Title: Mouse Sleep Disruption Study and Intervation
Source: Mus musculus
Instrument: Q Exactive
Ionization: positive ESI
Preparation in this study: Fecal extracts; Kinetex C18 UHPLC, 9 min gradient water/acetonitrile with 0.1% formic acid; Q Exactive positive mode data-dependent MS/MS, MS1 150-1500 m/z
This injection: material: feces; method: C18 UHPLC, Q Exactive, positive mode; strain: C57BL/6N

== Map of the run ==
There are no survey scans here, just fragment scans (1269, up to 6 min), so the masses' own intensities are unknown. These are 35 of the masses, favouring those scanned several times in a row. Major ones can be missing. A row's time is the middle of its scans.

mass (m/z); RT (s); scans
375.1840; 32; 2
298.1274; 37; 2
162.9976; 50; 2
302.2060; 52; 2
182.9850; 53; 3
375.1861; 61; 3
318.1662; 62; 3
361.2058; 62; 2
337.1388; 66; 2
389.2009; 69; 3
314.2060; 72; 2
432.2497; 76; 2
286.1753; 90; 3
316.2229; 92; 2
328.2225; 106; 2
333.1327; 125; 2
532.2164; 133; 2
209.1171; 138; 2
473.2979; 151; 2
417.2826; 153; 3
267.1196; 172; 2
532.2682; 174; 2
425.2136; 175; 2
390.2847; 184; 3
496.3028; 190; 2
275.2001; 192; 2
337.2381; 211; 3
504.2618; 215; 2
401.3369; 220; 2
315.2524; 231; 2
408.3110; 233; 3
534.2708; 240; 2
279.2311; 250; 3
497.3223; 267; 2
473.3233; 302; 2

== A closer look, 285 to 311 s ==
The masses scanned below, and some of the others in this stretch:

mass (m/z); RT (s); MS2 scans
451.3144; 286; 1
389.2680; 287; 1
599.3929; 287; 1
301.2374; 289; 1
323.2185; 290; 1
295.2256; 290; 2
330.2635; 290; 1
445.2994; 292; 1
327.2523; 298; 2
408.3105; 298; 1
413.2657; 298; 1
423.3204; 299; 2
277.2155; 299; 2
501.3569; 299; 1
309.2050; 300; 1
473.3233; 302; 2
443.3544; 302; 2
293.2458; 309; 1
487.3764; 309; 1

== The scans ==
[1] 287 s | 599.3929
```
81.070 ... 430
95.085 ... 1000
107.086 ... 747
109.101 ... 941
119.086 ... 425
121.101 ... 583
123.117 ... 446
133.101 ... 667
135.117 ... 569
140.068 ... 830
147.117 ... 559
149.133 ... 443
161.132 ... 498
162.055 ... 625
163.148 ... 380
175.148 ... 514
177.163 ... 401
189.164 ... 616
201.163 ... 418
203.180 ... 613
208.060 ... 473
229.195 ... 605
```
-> The ion is C36H55O7+.
Peak assignments:
- 229.195 C17H25+
- 203.180 C15H23+
- 201.163 C15H21+
- 189.164 C14H21+
- 177.163 C13H21+
- 175.148 C13H19+
- 163.148 C12H19+
- 161.132 C12H17+
- 149.133 C11H17+
- 147.117 C11H15+
- 135.117 C10H15+
- 133.101 C10H13+
- 123.117 C9H15+
- 121.101 C9H13+
- 119.086 C9H11+
- 109.101 C8H13+
- 107.086 C8H11+
- 95.085 C7H11+
- 81.070 C6H9+

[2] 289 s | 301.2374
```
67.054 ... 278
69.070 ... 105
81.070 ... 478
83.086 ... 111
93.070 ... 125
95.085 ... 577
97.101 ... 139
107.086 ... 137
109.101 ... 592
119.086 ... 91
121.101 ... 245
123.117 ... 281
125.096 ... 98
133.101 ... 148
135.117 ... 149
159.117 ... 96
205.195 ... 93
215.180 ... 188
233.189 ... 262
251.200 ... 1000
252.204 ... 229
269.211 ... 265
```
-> Level 3: related to the [M+H]+ ion of a known compound, O=C(O)CCCCCCCCCCC(=O)CCCCC(=O)O, with +H2 -O (-13.9793 Da). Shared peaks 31, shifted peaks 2. Ion C17H33O4+, neutral C17H32O4. Probably a carbonyl reduced to CH2; the site is not known. The formula is firmer than the structure.
Peak assignments:
- 251.200 C16H27O2+
- 233.189 C16H25O+
- 215.180 C16H23+
- 159.117 C12H15+
- 135.117 C10H15+
- 133.101 C10H13+
- 123.117 C9H15+ loss of C8H18O4
- 121.101 C9H13+
- 119.086 C9H11+
- 109.101 C8H13+ loss of C9H20O4
- 107.086 C8H11+
- 97.101 C7H13+
- 95.085 C7H11+
- 93.070 C7H9+
- 83.086 C6H11+
- 81.070 C6H9+
- 69.070 C5H9+
- 67.054 C5H7+

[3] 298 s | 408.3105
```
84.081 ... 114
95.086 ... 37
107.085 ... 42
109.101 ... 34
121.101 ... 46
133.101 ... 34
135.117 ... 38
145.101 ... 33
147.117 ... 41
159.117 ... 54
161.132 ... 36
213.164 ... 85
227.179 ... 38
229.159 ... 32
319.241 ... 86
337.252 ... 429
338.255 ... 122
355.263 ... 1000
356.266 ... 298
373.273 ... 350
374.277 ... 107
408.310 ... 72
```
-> Tentatively 7alpha-hydroxy-3-oxo-5beta-cholan-24-oate, CC(CCC(=O)O)C1CCC2C3C(O)CC4CC(=O)CCC4(C)C3CCC12C or a related isomer (C24H38O4, [M+NH4]+). Likely class: Steroids and steroid derivatives.
Peak assignments:
- 408.310 C24H42NO4+ (precursor)
- 373.273 C24H37O3+ loss of H2O + NH3
- 355.263 C24H35O2+ loss of 2 H2O + NH3
- 337.252 C24H33O+
- 319.241 C24H31+
- 213.164 C16H21+
- 159.117 C12H15+
- 147.117 C11H15+
- 121.101 C9H13+
- 107.085 C8H11+
Possible structures for C24H38O4 [M+NH4]+ (probability):
- 41% 7alpha-hydroxy-3-oxo-5beta-cholan-24-oate, CC(CCC(=O)O)C1CCC2C3C(O)CC4CC(=O)CCC4(C)C3CCC12C
- 24% 12alpha-hydroxy-3-oxo-5beta-cholan-24-oate, CC(CCC(=O)O)C1CCC2C3CCC4CC(=O)CCC4(C)C3CC(O)C12C
- 6% 3beta-Hydroxy-11-oxo-5beta-cholan-24-oic Acid, CC(CCC(=O)O)C1CCC2C3CCC4CC(O)CCC4(C)C3C(=O)CC12C
- 5% CC(CCC(=O)O)C1CCC2C3CC(=O)C4CC(O)CCC4(C)C3CCC12C
- 24% none of these

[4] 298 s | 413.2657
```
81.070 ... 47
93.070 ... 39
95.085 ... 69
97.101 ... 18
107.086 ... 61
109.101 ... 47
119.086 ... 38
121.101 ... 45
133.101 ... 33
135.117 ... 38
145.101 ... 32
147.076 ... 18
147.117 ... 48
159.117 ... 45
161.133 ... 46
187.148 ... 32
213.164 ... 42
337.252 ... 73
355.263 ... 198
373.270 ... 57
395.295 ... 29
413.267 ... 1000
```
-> Appears at about the same time as scan 3, and the two masses fit one molecule, C24H38O4, as [M+NH4]+ there and [M+Na]+ here. The ion is then C24H38NaO4+.
Peak assignments:
- 413.267 C24H38NaO4+ (precursor)
- 213.164 C16H21+
- 187.148 C14H19+
- 161.133 C12H17+
- 159.117 C12H15+
- 147.117 C11H15+
- 145.101 C11H13+
- 135.117 C10H15+
- 133.101 C10H13+
- 121.101 C9H13+
- 119.086 C9H11+
- 109.101 C8H13+
- 107.086 C8H11+
- 97.101 C7H13+
- 95.085 C7H11+
- 93.070 C7H9+
- 81.070 C6H9+

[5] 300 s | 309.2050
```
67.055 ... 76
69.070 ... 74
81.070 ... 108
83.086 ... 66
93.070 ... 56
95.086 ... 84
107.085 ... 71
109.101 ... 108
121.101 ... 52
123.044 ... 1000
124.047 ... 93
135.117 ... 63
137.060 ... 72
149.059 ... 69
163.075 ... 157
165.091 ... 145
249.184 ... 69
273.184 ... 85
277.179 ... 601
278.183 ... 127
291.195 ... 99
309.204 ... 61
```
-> C18H29O4+; most likely C18H28O4 as [M+H]+. No structure assigned.
Peak assignments:
- 309.204 C18H29O4+ (precursor)
- 291.195 C18H27O3+ loss of H2O
- 277.179 C17H25O3+ loss of CH4O
- 273.184 C18H25O2+ loss of 2 H2O
- 249.184 C16H25O2+ loss of C2H4O2
- 165.091 C10H13O2+ loss of C8H16O2
- 163.075 C10H11O2+ loss of C8H18O2
- 149.059 C9H9O2+ loss of C9H20O2
- 137.060 C8H9O2+ loss of C10H20O2
- 135.117 C10H15+ loss of C8H14O4
- 123.044 C7H7O2+ loss of C11H22O2
- 121.101 C9H13+ loss of C9H16O4
- 109.101 C8H13+
- 107.085 C8H11+
- 95.086 C7H11+
- 93.070 C7H9+
- 83.086 C6H11+
- 81.070 C6H9+
- 69.070 C5H9+
- 67.055 C5H7+
Possible structures for C18H28O4 [M+H]+ (probability):
- 16% COC(=O)CCCCCCCCCCc1cc(O)cc(O)c1 (in silico)
- 84% none of these

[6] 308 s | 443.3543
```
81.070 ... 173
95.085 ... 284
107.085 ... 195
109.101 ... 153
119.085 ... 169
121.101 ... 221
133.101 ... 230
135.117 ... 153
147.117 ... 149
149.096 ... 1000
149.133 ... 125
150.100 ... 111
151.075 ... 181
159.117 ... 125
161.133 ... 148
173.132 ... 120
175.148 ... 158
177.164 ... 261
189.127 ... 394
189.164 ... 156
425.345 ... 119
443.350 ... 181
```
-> The ion is C29H47O3+.
Peak assignments:
- 443.350 C29H47O3+ (precursor)
- 189.164 C14H21+
- 189.127 C13H17O+
- 177.164 C13H21+
- 175.148 C13H19+
- 173.132 C13H17+
- 161.133 C12H17+
- 159.117 C12H15+
- 151.075 C9H11O2+
- 149.133 C11H17+
- 149.096 C10H13O+
- 147.117 C11H15+
- 135.117 C10H15+
- 133.101 C10H13+
- 121.101 C9H13+
- 119.085 C9H11+
- 109.101 C8H13+
- 107.085 C8H11+
- 95.085 C7H11+
- 81.070 C6H9+

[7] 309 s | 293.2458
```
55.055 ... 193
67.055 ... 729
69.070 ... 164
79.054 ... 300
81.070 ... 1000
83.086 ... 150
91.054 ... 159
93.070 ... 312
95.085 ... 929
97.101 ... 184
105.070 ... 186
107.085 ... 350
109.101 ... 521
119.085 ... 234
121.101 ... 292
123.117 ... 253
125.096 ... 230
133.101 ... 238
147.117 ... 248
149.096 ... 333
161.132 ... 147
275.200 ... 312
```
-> Ion formula probably C19H33O2+. This ion alone may not settle the call.
Peak assignments:
- 161.132 C12H17+ loss of C7H16O2
- 149.096 C10H13O+ loss of C9H20O
- 147.117 C11H15+ loss of C8H18O2
- 133.101 C10H13+ loss of C9H20O2
- 125.096 C8H13O+ loss of C11H20O
- 123.117 C9H15+ loss of C10H18O2
- 121.101 C9H13+ loss of C10H20O2
- 119.085 C9H11+ loss of C10H22O2
- 109.101 C8H13+ loss of C11H20O2
- 107.085 C8H11+ loss of C11H22O2
- 105.070 C8H9+ loss of C11H24O2
- 97.101 C7H13+ loss of C12H20O2
- 95.085 C7H11+ loss of C12H22O2
- 93.070 C7H9+
- 91.054 C7H7+
- 83.086 C6H11+
- 81.070 C6H9+
- 79.054 C6H7+
- 69.070 C5H9+
- 67.055 C5H7+
- 55.055 C4H7+

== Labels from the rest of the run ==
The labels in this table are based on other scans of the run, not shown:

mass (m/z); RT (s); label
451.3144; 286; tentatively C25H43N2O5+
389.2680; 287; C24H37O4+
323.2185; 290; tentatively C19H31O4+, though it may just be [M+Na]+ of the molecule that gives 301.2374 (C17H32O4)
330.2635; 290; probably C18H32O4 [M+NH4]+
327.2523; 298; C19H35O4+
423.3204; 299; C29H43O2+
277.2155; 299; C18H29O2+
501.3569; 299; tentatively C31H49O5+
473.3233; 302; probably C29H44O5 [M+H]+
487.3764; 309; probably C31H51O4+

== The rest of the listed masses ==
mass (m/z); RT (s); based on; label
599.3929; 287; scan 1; C36H55O7+
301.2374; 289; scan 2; probably C17H32O4 [M+H]+
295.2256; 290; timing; probably [M+H-H2O]+ of the molecule that gives 330.2635 (C18H32O4)
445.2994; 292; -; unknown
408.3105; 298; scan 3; tentatively 7alpha-hydroxy-3-oxo-5beta-cholan-24-oate or an isomer, C24H38O4 [M+NH4]+
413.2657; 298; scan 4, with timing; probably [M+Na]+ of the molecule that gives 408.3105 (tentatively 7alpha-hydroxy-3-oxo-5beta-cholan-24-oate or an isomer)
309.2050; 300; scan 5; probably C18H28O4 [M+H]+
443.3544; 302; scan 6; C29H47O3+
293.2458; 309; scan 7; tentatively C19H33O2+

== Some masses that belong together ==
- At 290 s, 2 masses probably come from one molecule, C18H32O4: 330.2635 [M+NH4]+ and 295.2256 [M+H-H2O]+.
- At 298 s, 2 masses probably come from one molecule, tentatively 7alpha-hydroxy-3-oxo-5beta-cholan-24-oate or an isomer (C24H38O4): 408.3105 [M+NH4]+ and 413.2657 [M+Na]+.